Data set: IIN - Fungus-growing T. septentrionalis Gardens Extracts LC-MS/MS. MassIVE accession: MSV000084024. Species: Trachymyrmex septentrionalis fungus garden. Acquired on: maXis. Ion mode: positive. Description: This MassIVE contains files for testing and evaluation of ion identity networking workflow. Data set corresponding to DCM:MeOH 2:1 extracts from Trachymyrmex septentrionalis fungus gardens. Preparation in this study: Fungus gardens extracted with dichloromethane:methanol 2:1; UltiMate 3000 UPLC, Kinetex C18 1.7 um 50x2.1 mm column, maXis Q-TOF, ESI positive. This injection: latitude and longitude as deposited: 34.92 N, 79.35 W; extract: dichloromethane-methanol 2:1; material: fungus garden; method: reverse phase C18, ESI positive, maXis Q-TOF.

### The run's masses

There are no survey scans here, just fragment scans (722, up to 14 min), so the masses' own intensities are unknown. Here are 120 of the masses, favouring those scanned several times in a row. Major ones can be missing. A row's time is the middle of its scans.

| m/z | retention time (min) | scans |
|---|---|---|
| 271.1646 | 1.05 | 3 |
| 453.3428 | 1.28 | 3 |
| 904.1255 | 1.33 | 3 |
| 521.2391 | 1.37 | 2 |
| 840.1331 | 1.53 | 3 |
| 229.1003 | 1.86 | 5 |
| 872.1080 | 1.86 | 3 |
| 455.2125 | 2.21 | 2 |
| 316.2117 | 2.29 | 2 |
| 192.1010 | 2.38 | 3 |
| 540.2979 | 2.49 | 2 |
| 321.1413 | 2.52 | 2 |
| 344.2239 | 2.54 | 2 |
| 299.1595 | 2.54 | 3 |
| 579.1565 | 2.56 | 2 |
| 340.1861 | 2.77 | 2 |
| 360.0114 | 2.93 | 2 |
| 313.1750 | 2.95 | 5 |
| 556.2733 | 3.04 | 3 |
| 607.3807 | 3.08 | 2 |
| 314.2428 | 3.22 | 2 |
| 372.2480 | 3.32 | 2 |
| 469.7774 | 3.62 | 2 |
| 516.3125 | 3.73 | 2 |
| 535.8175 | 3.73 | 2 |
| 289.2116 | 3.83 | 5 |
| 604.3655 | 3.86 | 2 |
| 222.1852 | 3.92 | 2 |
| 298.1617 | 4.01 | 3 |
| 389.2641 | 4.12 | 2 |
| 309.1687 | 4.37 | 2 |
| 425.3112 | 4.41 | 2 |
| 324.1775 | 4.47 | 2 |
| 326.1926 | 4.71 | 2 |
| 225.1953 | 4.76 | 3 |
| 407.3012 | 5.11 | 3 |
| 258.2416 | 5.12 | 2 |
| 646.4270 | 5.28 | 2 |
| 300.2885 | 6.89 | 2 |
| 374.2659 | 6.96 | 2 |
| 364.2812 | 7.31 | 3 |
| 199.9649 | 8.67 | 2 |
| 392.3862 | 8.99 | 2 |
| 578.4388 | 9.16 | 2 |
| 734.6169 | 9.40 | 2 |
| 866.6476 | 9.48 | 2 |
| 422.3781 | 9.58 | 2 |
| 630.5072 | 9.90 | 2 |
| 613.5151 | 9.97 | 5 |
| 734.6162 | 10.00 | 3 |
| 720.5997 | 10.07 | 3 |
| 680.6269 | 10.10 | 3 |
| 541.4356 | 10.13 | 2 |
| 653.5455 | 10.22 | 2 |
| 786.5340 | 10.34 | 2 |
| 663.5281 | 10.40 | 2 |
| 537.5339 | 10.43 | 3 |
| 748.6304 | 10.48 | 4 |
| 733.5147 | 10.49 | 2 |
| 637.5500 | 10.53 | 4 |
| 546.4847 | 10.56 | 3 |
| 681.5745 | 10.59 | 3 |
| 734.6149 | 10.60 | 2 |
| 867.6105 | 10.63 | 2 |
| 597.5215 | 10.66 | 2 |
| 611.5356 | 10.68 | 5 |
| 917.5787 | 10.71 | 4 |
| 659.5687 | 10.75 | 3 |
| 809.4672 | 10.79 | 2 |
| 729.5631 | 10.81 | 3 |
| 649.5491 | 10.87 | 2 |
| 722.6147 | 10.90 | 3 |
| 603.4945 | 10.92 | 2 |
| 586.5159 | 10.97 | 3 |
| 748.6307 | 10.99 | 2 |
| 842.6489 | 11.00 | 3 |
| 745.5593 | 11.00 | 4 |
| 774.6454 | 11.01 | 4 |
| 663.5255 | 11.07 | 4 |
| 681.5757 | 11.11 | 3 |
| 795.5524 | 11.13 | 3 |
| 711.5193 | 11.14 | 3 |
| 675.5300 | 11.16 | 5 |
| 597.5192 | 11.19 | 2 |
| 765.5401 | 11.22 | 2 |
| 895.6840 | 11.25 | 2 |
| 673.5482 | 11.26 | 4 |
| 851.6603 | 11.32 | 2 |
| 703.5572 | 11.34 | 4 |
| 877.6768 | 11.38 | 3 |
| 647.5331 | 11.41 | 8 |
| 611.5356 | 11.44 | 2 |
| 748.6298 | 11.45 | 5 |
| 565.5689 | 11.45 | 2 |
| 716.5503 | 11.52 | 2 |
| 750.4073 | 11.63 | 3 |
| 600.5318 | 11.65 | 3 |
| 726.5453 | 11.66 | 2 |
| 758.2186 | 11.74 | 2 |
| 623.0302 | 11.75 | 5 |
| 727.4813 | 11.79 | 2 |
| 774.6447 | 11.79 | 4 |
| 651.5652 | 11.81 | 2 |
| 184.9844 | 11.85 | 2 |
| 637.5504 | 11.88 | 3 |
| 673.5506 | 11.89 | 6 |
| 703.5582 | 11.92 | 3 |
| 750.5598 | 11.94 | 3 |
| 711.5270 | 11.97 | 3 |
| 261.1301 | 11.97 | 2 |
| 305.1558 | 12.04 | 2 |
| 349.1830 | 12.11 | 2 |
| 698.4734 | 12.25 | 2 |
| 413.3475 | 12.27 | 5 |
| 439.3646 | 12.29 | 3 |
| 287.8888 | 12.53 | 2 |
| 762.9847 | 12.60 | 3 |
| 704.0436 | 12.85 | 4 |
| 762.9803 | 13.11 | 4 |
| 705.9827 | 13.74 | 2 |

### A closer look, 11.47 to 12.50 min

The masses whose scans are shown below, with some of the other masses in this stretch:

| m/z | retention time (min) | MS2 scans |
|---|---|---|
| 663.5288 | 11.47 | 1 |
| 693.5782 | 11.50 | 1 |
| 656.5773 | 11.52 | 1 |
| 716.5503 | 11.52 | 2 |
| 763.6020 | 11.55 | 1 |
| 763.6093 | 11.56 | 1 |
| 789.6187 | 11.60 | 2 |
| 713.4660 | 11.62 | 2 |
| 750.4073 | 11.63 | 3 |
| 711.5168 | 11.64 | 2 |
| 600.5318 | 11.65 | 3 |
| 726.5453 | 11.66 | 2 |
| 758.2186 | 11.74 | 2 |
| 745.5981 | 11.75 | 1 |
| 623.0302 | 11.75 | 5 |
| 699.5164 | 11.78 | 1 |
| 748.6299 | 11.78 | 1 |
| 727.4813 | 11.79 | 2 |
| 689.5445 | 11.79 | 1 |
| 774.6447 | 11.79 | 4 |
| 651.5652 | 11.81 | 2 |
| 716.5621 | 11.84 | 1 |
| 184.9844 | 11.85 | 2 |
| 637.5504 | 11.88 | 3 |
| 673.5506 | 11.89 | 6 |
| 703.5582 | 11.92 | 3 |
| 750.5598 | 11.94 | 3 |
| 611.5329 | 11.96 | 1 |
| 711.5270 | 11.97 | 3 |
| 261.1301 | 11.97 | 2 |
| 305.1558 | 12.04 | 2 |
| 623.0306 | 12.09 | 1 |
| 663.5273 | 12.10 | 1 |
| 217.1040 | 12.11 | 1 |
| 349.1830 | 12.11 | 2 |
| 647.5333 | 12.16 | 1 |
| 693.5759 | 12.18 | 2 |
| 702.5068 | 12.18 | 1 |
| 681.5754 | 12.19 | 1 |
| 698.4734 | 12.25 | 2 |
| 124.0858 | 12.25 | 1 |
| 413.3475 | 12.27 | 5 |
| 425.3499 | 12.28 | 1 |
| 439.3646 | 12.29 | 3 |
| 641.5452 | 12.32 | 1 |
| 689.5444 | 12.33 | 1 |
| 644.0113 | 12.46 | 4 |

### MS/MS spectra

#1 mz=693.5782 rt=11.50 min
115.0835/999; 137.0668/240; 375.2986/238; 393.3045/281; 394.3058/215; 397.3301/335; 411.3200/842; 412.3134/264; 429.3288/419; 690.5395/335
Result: No formula scored well. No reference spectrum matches.

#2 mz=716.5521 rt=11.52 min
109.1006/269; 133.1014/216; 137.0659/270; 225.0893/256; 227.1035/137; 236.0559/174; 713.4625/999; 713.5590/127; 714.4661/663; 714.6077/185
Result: Small ions: 133.1014 C10H13+. No formula scored well. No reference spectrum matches.

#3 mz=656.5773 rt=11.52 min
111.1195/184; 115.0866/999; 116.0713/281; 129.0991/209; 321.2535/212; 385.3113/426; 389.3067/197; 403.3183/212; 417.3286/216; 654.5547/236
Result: Small ions: 116.0713 C5H10NO2+, 115.0866 C5H11N2O+. No formula scored well. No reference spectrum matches.

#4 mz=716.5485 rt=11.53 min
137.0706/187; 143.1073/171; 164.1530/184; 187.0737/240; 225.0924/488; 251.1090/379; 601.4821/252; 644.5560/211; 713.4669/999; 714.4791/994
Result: Small ions: 143.1073 C8H15O2+. No formula scored well. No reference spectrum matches.

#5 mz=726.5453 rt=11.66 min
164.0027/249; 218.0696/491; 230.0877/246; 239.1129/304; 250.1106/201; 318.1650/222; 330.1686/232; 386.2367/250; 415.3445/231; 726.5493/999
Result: No formula scored well. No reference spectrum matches.

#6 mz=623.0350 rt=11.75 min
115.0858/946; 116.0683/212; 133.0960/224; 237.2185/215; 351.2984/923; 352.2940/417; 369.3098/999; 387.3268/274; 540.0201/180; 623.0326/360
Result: Small ions: 133.0960 C5H13N2O2+, 115.0858 C5H11N2O+. No formula scored well. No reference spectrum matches.

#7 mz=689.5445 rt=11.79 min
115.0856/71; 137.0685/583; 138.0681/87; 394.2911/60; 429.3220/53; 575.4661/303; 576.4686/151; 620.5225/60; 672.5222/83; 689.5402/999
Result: Mass differences fit NH3 to 672.5222. Small ions: 115.0856 C5H11N2O+. No formula scored well. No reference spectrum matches.

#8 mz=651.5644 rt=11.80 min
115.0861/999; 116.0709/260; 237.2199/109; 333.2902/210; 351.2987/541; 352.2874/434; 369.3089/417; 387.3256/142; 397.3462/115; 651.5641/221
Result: Likely formula C39H74N2O5 ([M+H]+, ion C39H75N2O5+). Estimated probability 0.94. Class: Carboxylic acids and derivatives.
Chance of each structure for C39H74N2O5 [M+H]+:
  CCCCCCCCC=CCCCCCCCC(=O)OC(CCCCCCCCCCCCC)CC(=O)NC(CCCN)C(=O)O (in silico): 0.09
  CCCCCCCCC=CCCCCCCCC(=O)OC(CCCCCCCC)CCCCCCC(=O)NC(CCCN)C(=O)O: 0.07
  something else: 0.84

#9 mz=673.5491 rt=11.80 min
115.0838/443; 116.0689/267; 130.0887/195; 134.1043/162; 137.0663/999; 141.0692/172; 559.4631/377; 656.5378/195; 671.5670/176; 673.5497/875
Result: Comes out with scan 8, and together they fit one molecule, C39H74N2O5, as [M+H]+ there and [M+Na]+ here. The ion is then C39H74N2NaO5+.

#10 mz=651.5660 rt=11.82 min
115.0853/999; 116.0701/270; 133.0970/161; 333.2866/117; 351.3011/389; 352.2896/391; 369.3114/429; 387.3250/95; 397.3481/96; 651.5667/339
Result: Likely formula C39H74N2O5 ([M+H]+, ion C39H75N2O5+). Estimated probability 0.93. Class: Carboxylic acids and derivatives.
Chance of each structure for C39H74N2O5 [M+H]+:
  CCCCCCCCC=CCCCCCCCC(=O)OC(CCCCCCCCCCCCC)CC(=O)NC(CCCN)C(=O)O (in silico): 0.09
  CCCCCCCCC=CCCCCCCCC(=O)OC(CCCCCCCC)CCCCCCC(=O)NC(CCCN)C(=O)O: 0.07
  something else: 0.84

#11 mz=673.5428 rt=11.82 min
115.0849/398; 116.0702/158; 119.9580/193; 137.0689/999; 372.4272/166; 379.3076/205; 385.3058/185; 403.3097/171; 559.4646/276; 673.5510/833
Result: Elutes with scan 8, and together they fit one molecule, C39H74N2O5, as [M+H]+ there and [M+Na]+ here. So this ion is probably C39H74N2NaO5+.

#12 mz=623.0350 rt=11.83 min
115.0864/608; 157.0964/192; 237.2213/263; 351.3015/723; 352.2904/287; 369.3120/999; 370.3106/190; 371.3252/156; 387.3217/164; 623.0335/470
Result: Small ions: 115.0864 C5H11N2O+. No formula scored well. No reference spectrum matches.

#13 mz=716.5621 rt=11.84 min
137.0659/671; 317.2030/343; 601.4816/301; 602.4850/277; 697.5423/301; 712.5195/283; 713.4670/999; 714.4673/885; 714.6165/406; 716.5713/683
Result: No formula scored well. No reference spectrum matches.

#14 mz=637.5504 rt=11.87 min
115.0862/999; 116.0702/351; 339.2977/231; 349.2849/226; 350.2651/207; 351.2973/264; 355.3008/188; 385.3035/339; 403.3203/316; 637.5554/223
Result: Best ion formula, uncertain: C38H73N2O5+. Estimated probability 0.79.
Chance of each structure for C38H72N2O5 [M+H]+:
  CCCCCCCCC=CCCCCCCCC(=O)OC(CCCCCCC)CCCCCCC(=O)NC(CCCN)C(=O)O: 0.18
  CCCCCCCC=CCCCCCCCC(=O)OC(CCCCCCCC)CCCCCCC(=O)NC(CCCN)C(=O)O: 0.11
  CCCCCC=CCCCCCCCC(=O)OC(CCCCCCCCC)CCCCCCCC(=O)NC(CCCN)C(=O)O: 0.05
  CCCCCCC=CCCCCCCCC(=O)OC(CCCCCCCC)CCCCCCCC(=O)NC(CCCN)C(=O)O: 0.03
  something else: 0.63

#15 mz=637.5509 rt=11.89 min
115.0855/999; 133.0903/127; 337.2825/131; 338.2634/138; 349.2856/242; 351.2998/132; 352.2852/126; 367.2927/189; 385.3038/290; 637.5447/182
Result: Best ion formula, uncertain: C38H73N2O5+. Estimated probability 0.66.
Chance of each structure for C38H72N2O5 [M+H]+:
  CCCCCCCC=CCCCCCCCC(=O)OC(CCCCCCCC)CCCCCCC(=O)NC(CCCN)C(=O)O: 0.13
  CCCCCCCCC=CCCCC(CCCCCCCC(=O)NC(CCCN)C(=O)O)OC(=O)CCCCCCCCCC: 0.04
  something else: 0.83

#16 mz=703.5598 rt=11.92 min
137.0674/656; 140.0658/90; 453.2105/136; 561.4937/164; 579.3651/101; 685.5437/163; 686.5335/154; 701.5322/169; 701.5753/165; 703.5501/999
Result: Mass differences fit NH3 to 686.5335. Formula candidates: C37H75N4O8+ 0.11. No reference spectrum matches.

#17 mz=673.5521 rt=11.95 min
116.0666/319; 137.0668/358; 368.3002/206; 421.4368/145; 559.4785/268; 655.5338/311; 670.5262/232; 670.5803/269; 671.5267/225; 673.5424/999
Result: Appears at about the same time as scan 8, and the two masses fit one molecule, C39H74N2O5, as [M+H]+ there and [M+Na]+ here. From this scan alone: No formula scored well. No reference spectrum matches.

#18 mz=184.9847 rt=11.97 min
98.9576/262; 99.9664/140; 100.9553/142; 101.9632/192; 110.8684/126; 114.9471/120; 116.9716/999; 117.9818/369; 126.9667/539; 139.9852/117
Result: Reads as inorganic or metal-containing ion. Estimated probability 0.80.

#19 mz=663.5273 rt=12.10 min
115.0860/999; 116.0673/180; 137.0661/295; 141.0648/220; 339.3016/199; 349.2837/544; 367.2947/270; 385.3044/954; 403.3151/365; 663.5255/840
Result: Small ions: 115.0860 C5H11N2O+. No formula scored well. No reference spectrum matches.

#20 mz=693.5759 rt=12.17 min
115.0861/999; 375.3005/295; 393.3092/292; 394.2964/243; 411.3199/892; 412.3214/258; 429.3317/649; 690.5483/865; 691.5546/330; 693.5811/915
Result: Small ions: 115.0861 C5H11N2O+. Formula candidates: C41H77N2O6+ 0.51. Top candidate: [M+H]+ of C41H76N2O6. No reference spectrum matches.

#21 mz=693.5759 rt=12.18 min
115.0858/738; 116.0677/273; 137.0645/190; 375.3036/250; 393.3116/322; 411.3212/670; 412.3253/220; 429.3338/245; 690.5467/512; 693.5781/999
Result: Small ions: 115.0858 C5H11N2O+. No formula scored well. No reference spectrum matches.

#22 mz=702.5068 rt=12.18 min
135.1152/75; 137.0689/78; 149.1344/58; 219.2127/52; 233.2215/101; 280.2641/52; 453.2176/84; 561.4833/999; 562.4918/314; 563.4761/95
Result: phosphatidylethanolamine; PE 33:2; C38H72NO8P; [M+H]+.

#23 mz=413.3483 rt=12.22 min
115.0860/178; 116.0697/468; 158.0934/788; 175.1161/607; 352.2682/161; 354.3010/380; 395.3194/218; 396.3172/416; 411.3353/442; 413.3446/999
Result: [M+H]+ of C22H44N4O3; probably C16:0 N-Acyl Arginine, CCCCCCCCCCCCCCCC(=O)NC(CCCN=C(N)N)C(=O)O or a near isomer.

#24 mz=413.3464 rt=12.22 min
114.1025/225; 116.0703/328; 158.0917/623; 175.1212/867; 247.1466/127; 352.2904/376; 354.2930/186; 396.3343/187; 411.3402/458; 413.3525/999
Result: Small ions: 116.0703 C5H10NO2+. No formula scored well. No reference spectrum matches.

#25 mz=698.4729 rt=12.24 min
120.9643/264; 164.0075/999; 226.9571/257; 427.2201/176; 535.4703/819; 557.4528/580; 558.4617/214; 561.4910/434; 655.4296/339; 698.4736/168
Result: Mass differences fit C2H8NO4P to 557.4528. Likely formula C36H70NO8P ([M+Na]+, ion C36H70NNaO8P+). Estimated probability 0.96. Class: Glycerophospholipids.

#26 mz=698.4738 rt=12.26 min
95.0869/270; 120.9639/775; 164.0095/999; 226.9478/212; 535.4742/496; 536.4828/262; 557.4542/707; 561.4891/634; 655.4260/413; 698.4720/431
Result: Mass differences fit C2H8NO4P to 557.4542. Likely the lipid PE 31:1 (C36H70NO8P, [M+Na]+). Estimated probability 0.74.

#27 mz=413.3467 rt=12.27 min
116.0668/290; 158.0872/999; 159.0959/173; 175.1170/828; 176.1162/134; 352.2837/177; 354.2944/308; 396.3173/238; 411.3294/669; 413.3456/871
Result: Ion formula C22H45N4O3+; adduct and structure open. Much of the strong signal is not assigned to this ion.

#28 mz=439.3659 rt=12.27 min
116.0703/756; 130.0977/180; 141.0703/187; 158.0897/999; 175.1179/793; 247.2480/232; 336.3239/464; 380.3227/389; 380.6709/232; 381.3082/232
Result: Small ions: 141.0703 C11H9+, 116.0703 C5H10NO2+. No formula scored well. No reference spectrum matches.

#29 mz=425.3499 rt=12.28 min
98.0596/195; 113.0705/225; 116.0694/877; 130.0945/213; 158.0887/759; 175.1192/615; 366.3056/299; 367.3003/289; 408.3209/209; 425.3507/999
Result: Likely formula C23H44N4O3 ([M+H]+, ion C23H45N4O3+). Estimated probability 0.77. Class: Carboxylic acids and derivatives.

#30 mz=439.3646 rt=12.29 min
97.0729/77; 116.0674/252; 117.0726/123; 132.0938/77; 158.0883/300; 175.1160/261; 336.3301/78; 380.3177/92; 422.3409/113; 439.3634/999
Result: Mass differences fit NH3 to 422.3409. Best ion formula, uncertain: C24H47N4O3+.

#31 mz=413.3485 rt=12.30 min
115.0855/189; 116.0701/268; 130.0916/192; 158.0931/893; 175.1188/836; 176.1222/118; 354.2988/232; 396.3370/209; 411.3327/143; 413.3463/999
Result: [M+H]+ of C22H44N4O3; a weak lead is C16:0 N-Acyl Arginine, CCCCCCCCCCCCCCCC(=O)NC(CCCN=C(N)N)C(=O)O or something close to it. Estimated probability 0.57. Class: Carboxylic acids and derivatives.
Chance of each structure for C22H44N4O3 [M+H]+:
  C16:0 N-Acyl Arginine, CCCCCCCCCCCCCCCC(=O)NC(CCCN=C(N)N)C(=O)O: 0.16
  something else: 0.84

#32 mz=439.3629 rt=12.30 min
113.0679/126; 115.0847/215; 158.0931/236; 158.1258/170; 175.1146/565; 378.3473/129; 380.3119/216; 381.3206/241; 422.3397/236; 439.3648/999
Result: Ion formula C24H47N4O3+; adduct and structure open.

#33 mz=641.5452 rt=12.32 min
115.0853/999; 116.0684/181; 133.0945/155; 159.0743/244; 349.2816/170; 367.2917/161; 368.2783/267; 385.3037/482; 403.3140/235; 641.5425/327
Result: Likely formula C37H72N2O6 ([M+H]+, ion C37H73N2O6+). Estimated probability 0.94. Class: Carboxylic acids and derivatives.

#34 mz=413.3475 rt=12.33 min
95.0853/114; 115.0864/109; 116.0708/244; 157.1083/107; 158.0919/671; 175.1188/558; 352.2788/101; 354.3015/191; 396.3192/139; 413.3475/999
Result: Likely formula C22H44N4O3 ([M+H]+, ion C22H45N4O3+). Estimated probability 0.99.
Chance of each structure for C22H44N4O3 [M+H]+:
  C16:0 N-Acyl Arginine, CCCCCCCCCCCCCCCC(=O)NC(CCCN=C(N)N)C(=O)O: 0.23
  CCCCCCCCCCCCCCCC(=O)N(CCCC(N)C(=O)O)C(=N)N: 0.06
  something else: 0.71

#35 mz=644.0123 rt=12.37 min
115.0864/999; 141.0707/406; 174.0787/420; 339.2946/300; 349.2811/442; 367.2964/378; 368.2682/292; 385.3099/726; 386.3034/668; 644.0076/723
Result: Small ions: 141.0707 C11H9+, 115.0864 C5H11N2O+. No formula scored well. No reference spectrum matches.

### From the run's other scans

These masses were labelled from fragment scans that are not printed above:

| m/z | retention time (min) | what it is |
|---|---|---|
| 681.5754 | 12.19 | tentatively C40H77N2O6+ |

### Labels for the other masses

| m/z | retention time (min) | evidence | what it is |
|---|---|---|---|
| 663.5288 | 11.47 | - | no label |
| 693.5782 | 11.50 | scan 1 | no label |
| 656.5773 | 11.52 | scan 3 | no label |
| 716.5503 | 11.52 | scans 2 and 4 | no label |
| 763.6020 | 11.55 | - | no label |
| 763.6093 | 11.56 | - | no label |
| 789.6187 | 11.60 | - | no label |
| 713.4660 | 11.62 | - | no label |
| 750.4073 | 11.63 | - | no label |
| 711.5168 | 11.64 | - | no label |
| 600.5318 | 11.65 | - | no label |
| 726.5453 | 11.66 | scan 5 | no label |
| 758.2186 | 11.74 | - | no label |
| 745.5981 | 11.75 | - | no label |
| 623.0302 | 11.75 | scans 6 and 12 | no label |
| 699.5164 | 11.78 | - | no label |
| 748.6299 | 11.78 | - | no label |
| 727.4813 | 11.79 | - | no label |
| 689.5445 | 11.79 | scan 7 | no label |
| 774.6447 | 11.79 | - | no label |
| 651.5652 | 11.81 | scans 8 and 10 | probably C39H74N2O5 [M+H]+ |
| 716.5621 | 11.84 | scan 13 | no label |
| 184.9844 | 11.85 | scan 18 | probably an inorganic or metal-containing ion |
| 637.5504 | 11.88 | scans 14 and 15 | tentatively C38H73N2O5+ |
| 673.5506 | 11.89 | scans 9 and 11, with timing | probably [M+Na]+ of the molecule that gives 651.5652 (C39H74N2O5) |
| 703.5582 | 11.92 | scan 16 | no label |
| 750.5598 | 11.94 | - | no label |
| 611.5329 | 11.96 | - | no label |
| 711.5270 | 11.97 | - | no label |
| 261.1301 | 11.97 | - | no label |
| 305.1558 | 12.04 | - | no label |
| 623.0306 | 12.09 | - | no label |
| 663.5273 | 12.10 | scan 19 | no label |
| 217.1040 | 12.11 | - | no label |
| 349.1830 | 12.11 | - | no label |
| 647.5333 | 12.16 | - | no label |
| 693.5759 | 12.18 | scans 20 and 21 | no label |
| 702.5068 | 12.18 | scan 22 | PE 33:2, C38H72NO8P [M+H]+ |
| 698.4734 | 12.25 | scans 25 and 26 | likely PE 31:1, C36H70NO8P [M+Na]+ |
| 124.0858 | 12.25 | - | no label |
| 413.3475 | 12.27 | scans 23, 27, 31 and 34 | likely C16:0 N-Acyl Arginine or an isomer, C22H44N4O3 [M+H]+ |
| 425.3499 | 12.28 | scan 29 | probably C23H44N4O3 [M+H]+ |
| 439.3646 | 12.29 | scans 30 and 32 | tentatively C24H47N4O3+ |
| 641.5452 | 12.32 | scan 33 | probably C37H72N2O6 [M+H]+ |
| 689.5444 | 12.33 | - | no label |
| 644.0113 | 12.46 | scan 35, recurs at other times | no label (perhaps background, or a peak's tail) |

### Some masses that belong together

- At 11.81 min, 2 masses probably come from one molecule, C39H74N2O5: 651.5652 [M+H]+ and 673.5506 [M+Na]+.